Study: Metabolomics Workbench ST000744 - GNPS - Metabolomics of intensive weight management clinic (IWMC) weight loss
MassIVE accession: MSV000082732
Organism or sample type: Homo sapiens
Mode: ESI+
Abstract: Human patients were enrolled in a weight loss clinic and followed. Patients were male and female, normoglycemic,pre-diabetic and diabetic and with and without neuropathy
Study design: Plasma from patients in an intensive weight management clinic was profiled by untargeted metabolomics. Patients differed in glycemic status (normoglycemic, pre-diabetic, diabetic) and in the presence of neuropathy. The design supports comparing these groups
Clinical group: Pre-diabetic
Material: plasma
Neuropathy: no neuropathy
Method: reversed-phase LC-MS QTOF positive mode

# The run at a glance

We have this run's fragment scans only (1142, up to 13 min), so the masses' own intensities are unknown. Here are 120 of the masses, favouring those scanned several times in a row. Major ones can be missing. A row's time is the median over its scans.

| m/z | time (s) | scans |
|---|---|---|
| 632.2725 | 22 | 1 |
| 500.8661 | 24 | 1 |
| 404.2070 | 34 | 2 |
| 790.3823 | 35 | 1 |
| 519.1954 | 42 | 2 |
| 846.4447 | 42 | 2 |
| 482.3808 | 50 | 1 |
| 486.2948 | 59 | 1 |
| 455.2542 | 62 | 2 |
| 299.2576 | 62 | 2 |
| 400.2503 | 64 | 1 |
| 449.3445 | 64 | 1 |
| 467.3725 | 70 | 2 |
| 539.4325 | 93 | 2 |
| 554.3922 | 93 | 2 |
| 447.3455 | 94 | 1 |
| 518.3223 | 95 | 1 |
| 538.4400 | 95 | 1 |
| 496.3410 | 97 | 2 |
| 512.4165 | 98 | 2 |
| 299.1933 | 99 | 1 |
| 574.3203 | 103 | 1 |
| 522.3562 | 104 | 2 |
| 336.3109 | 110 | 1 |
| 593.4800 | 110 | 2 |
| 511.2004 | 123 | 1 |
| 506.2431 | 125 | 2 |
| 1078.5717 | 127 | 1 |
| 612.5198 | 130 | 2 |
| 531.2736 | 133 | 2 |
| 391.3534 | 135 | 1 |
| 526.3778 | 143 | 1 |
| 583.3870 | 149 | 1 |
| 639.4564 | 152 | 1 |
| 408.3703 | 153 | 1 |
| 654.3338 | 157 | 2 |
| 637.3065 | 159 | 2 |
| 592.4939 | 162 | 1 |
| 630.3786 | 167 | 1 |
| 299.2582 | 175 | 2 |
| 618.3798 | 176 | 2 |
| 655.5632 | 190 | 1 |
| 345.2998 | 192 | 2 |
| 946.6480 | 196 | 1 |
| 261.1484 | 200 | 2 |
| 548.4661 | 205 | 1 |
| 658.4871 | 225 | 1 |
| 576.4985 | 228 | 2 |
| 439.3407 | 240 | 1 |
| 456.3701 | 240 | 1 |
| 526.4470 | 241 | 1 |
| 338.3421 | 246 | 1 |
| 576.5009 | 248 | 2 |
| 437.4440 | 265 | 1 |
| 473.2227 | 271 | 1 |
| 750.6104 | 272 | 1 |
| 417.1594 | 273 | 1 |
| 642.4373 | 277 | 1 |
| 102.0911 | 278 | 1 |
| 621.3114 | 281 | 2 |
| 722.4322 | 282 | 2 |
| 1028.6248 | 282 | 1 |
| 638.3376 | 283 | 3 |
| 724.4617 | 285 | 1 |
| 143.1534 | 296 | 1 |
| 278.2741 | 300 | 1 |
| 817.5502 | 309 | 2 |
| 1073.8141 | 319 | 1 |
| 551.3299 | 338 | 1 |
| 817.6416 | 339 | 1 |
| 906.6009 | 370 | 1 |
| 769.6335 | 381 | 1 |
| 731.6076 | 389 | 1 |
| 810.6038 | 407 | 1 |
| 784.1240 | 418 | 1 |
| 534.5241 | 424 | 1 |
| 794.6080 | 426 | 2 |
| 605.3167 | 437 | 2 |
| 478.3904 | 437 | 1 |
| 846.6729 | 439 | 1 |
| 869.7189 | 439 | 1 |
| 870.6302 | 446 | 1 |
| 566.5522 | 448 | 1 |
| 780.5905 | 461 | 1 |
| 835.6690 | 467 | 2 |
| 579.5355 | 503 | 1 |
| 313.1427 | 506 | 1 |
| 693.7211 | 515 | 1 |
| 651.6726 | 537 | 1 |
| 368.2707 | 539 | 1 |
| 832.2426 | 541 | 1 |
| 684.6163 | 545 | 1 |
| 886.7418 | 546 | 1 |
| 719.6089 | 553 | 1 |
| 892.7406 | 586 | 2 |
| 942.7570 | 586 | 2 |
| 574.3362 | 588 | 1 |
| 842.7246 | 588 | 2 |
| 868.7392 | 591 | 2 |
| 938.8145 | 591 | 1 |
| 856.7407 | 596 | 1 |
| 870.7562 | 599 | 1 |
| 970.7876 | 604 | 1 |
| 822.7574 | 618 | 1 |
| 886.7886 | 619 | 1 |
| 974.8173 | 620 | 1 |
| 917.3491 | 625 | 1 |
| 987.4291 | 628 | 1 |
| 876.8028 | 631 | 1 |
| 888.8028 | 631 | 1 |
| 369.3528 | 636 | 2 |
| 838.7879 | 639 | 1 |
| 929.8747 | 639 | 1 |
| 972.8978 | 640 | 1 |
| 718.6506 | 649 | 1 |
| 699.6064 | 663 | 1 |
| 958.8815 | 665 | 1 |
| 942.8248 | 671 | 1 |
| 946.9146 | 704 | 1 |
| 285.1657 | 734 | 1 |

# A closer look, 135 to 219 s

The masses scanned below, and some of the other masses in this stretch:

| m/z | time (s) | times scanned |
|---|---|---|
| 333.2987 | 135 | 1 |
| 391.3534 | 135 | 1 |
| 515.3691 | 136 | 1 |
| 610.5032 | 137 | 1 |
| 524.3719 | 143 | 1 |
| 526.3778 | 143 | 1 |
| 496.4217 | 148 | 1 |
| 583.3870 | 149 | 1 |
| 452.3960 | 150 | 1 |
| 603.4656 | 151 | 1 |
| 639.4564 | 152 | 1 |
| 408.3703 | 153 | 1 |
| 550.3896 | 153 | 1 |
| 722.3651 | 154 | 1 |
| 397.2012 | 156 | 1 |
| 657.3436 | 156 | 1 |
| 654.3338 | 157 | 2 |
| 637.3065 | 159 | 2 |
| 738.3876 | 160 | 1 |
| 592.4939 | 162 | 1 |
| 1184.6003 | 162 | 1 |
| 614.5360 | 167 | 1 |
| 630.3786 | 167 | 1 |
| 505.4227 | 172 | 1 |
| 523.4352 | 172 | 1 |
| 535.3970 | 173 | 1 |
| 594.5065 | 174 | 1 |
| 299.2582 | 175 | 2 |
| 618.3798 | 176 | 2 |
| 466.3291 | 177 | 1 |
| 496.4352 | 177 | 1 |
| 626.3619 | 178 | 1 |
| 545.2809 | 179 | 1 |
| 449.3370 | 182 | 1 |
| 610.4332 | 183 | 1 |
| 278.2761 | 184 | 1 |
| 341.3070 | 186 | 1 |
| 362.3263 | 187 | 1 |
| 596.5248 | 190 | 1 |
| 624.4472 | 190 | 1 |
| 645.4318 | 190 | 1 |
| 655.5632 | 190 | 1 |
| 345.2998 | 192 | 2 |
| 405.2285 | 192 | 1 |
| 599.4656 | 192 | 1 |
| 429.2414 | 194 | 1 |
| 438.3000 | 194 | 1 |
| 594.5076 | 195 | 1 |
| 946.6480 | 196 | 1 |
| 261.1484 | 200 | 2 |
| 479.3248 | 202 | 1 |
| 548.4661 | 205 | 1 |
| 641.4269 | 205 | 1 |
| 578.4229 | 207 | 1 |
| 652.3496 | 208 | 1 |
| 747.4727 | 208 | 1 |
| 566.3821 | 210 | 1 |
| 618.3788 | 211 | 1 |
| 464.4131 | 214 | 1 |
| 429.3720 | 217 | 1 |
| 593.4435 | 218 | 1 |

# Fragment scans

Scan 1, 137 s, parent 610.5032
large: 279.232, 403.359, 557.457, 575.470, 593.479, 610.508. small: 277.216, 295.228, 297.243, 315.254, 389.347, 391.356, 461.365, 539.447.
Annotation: Ion C36H68NO6+, likely [M+NH4]+ of C36H64O6; structure open.
Annotated peaks:
610.508 = precursor
593.479 = C36H65O6+
575.470 = C36H63O5+
557.457 = C36H61O4+
539.447 = C36H59O3+
403.359 = C27H47O2+
391.356 = C26H47O2+
315.254 = C18H35O4+
297.243 = C18H33O3+
295.228 = C18H31O3+
279.232 = C18H31O2+
277.216 = C18H29O2+

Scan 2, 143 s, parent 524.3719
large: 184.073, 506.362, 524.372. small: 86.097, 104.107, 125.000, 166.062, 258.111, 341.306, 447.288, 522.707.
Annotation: LPC 18:0, C26H54NO7P, [M+H]+; lysophosphatidylcholine by its class-specific fragments.
Annotated peaks:
524.372 = precursor
506.362 = C26H53NO6P+
447.288 = C23H44O6P+
341.306 = C21H41O3+
184.073 = C5H15NO4P+
166.062 = C5H13NO3P+
125.000 = C2H6O4P+
104.107 = C5H14NO+
86.097 = C5H12N+

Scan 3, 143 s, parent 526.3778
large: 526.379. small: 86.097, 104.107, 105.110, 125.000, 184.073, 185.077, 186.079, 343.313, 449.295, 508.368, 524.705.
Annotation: Best ion formula, uncertain: C26H55NO7P+. What was isolated is the M+2 isotope of that ion.

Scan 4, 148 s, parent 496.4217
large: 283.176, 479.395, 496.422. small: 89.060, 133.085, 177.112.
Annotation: Ion C26H58NO7+, likely [M+NH4]+ of C26H54O7; structure open. Class: Organooxygen compounds.
Annotated peaks:
496.422 = precursor
479.395 = C26H55O7+
283.176 = C12H27O7+

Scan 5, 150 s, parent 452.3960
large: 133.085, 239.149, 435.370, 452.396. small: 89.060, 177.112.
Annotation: Ion C24H54NO6+, likely [M+NH4]+ of C24H50O6; structure open. Class: Organooxygen compounds.
Annotated peaks:
452.396 = precursor
435.370 = C24H51O6+
239.149 = C10H23O6+
Chance of each structure for C24H50O6 [M+NH4]+:
CCCCCCCCCCCCCCOCCOCCOCCOCCOCCO (0.43)
CCCCCCCCCCCCC(C)OCCOCCOCCOCCOCCO (in silico) (0.05)
not listed (0.52)

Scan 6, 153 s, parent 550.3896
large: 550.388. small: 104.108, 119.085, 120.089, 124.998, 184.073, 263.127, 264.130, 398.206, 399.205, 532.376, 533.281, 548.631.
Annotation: Fragments are those of a lysophosphatidylcholine. Mass fits LPC 20:1, C28H56NO7P, as [M+H]+.
Annotated peaks:
550.388 = precursor
532.376 = C28H55NO6P+
263.127 = C15H19O4+
184.073 = C5H15NO4P+
119.085 = C9H11+

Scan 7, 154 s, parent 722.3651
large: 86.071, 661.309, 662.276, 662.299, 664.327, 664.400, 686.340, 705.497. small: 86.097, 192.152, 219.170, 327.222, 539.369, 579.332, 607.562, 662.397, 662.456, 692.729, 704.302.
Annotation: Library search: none. No confident formula. By mass alone: 86.097 C5H12N+, 86.071 C3H8N3+.

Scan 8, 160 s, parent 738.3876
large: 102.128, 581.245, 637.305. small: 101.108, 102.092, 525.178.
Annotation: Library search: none. No confident formula. By mass alone: 102.128 C6H16N+, 102.092 C5H12NO+, 101.108 C5H13N2+.

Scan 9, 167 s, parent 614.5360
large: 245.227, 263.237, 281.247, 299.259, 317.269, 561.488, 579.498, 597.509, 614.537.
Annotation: Ion C36H72NO6+, likely [M+NH4]+ of C36H68O6; structure open.
Annotated peaks:
614.537 = precursor
597.509 = C36H69O6+
579.498 = C36H67O5+
561.488 = C36H65O4+
317.269 = C18H37O4+
299.259 = C18H35O3+
281.247 = C18H33O2+
263.237 = C18H31O+
245.227 = C18H29+

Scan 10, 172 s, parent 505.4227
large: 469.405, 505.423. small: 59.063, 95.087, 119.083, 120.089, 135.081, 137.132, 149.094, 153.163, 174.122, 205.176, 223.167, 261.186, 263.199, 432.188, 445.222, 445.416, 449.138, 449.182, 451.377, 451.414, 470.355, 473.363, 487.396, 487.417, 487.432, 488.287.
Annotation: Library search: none. No confident formula. By mass alone: 137.132 C10H17+, 135.081 C9H11O+, 95.087 C7H11+.

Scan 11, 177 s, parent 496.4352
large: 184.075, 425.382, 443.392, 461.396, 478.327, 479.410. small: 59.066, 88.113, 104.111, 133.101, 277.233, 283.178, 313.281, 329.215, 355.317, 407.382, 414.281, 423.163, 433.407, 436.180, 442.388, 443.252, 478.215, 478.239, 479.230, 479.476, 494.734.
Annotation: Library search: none. No confident formula. Losses from the precursor: NH3 to 479.410, H2O + NH3 to 461.396.

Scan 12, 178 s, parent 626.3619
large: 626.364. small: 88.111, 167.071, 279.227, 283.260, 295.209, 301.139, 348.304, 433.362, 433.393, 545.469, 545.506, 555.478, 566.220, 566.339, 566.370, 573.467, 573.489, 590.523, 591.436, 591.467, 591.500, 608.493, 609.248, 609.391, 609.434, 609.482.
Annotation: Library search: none. No confident formula. Losses from the precursor: C2H4O2 to 566.339. By mass alone: 88.111 C5H14N+.

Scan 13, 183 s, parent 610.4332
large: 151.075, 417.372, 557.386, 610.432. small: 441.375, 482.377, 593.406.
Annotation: Ion C34H60NO8+, likely [M+NH4]+ of C34H56O8; structure open. Class: Prenol lipids.
Annotated peaks:
610.432 = precursor
593.406 = C34H57O8+
557.386 = C34H53O6+
482.377 = C32H50O3+•
441.375 = C30H49O2+
417.372 = C28H49O2+
151.075 = C9H11O2+
Chance of each structure for C34H56O8 [M+NH4]+:
Cc1c(OC2OC(C(=O)O)C(O)C(O)C2O)cc2c(c1C)OC(C)(CCCC(C)CCCC(C)CCCC(C)C)CC2 (in silico) (0.19)
not listed (0.81)

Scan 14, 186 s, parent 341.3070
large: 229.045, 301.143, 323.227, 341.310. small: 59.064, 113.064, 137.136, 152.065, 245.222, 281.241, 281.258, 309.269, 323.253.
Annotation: Best ion formula, uncertain: C21H41O3+. A better scan would help confirm this.

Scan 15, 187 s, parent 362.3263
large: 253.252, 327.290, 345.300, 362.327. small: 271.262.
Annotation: Likely the lipid MG 17:0 (C20H40O4, [M+NH4]+).
Annotated peaks:
362.327 = precursor
345.300 = C20H41O4+
327.290 = C20H39O3+
271.262 = C17H35O2+
253.252 = C17H33O+

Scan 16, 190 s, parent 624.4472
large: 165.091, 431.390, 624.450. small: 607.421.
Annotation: Ion C35H62NO8+, likely [M+NH4]+ of C35H58O8; structure open. Class: Prenol lipids.
Annotated peaks:
624.450 = precursor
607.421 = C35H59O8+
431.390 = C29H51O2+
165.091 = C10H13O2+
Chance of each structure for C35H58O8 [M+NH4]+:
Cc1c(C)c2c(c(C)c1OC1OC(C(=O)O)C(O)C(O)C1O)CCC(C)(CCCC(C)CCCC(C)CCCC(C)C)O2 (in silico) (0.23)
not listed (0.77)

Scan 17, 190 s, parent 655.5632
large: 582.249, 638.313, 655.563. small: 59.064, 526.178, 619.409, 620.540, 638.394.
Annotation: Best ion formula, uncertain: C38H75N2O6+. Another ion of the same compound would help confirm this.

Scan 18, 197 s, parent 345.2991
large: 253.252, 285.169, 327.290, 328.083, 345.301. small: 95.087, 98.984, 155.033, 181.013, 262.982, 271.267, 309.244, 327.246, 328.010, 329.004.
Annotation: Elutes with scan 15, and together they fit one molecule, C20H40O4, as [M+NH4]+ there and [M+H]+ here. A weak lead: MG 17:0, C20H40O4, [M+H]+.
Annotated peaks:
345.301 = precursor
327.290 = C20H39O3+
253.252 = C17H33O+

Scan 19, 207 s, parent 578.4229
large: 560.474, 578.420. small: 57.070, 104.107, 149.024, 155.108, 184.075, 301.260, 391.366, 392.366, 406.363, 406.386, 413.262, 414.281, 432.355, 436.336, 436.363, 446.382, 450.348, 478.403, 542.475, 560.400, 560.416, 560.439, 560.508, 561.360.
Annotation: Best ion formula, uncertain: C30H61NO7P+. A better scan would help confirm this.

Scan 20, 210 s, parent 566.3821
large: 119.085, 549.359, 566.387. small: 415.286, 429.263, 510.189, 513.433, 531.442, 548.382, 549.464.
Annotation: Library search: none. Ranked ion formulas (unconfirmed): C33H53NNaO5+, score 0.09. By mass alone: 119.085 C9H11+.

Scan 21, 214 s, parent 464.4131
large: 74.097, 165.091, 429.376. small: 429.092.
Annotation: Best ion formula, uncertain: C29H54NO3+.
Annotated peaks:
165.091 = C10H13O2+

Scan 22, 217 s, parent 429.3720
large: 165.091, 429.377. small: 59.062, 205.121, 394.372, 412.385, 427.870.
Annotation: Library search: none. Ranked ion formulas (unconfirmed): C29H49O2+, score 0.50.

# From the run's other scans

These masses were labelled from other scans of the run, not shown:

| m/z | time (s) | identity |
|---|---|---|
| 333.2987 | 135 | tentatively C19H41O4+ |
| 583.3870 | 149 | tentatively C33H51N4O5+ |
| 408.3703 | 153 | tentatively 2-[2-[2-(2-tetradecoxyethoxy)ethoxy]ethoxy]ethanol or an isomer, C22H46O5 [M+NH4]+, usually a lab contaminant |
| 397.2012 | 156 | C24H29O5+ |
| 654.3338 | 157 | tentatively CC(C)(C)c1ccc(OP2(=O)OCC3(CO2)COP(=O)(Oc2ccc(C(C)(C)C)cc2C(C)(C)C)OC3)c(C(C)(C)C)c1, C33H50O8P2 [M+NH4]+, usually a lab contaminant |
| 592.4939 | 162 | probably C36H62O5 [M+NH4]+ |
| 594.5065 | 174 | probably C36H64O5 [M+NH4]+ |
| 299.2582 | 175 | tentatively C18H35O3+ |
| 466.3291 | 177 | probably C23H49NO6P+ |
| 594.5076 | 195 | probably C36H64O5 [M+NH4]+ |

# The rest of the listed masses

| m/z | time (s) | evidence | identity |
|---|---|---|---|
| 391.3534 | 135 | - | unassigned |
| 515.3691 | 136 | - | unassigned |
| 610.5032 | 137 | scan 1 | probably C36H64O6 [M+NH4]+ |
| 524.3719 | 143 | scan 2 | LPC 18:0, C26H54NO7P [M+H]+ |
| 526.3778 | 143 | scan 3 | perhaps an isotope peak of C26H55NO7P+ |
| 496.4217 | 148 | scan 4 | probably C26H54O7 [M+NH4]+, in a PEG-type series, so probably a contaminant |
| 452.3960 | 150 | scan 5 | probably C24H50O6 [M+NH4]+, in a PEG-type series, so probably a contaminant |
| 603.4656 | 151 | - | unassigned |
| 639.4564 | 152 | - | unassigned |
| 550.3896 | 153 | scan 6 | LPC 20:1, C28H56NO7P [M+H]+ |
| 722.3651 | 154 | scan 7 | unassigned |
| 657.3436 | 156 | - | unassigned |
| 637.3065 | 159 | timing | probably [M+H]+ of the molecule that gives 654.3338 (C33H50O8P2), usually a lab contaminant |
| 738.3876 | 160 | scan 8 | unassigned |
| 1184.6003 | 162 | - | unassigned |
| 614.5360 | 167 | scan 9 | probably C36H68O6 [M+NH4]+ |
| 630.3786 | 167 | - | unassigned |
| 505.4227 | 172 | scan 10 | unassigned |
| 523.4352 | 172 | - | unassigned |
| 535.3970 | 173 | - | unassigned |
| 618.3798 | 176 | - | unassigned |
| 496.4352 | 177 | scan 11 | unassigned |
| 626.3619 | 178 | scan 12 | unassigned |
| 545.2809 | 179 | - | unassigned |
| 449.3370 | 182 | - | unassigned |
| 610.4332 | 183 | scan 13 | probably C34H56O8 [M+NH4]+ |
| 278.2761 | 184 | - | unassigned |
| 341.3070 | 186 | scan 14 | tentatively C21H41O3+ |
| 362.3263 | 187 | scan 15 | likely MG 17:0, C20H40O4 [M+NH4]+ |
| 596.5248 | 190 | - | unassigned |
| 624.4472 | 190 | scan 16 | probably C35H58O8 [M+NH4]+ |
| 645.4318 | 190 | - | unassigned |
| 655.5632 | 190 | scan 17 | tentatively C38H75N2O6+ |
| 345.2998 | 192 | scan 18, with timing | probably [M+H]+ of the molecule that gives 362.3263 (likely MG 17:0) |
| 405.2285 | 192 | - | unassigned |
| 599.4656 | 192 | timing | probably [M+Na]+ of the molecule that gives 594.5076 (C36H64O5) |
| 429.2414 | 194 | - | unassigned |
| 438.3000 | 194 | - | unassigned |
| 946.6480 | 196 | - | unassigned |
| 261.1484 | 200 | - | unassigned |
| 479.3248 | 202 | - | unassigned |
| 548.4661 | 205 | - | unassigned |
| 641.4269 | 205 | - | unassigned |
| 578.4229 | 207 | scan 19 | tentatively C30H61NO7P+ |
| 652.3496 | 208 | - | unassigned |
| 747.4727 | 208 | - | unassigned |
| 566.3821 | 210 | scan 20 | unassigned |
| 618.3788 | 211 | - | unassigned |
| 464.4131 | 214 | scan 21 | tentatively C29H54NO3+ |
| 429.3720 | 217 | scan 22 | unassigned |
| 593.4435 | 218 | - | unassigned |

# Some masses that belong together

- At 157 s, 2 masses probably come from one molecule, tentatively CC(C)(C)c1ccc(OP2(=O)OCC3(CO2)COP(=O)(Oc2ccc(C(C)(C)C)cc2C(C)(C)C)OC3)c(C(C)(C)C)c1 (C33H50O8P2), usually a lab contaminant: 654.3338 [M+NH4]+ and 637.3065 [M+H]+.
- At 187 s, 2 masses probably come from one molecule, likely MG 17:0 (C20H40O4): 362.3263 [M+NH4]+ and 345.2998 [M+H]+.
- At 195 s, 2 masses probably come from one molecule, C36H64O5: 594.5076 [M+NH4]+ and 599.4656 [M+Na]+.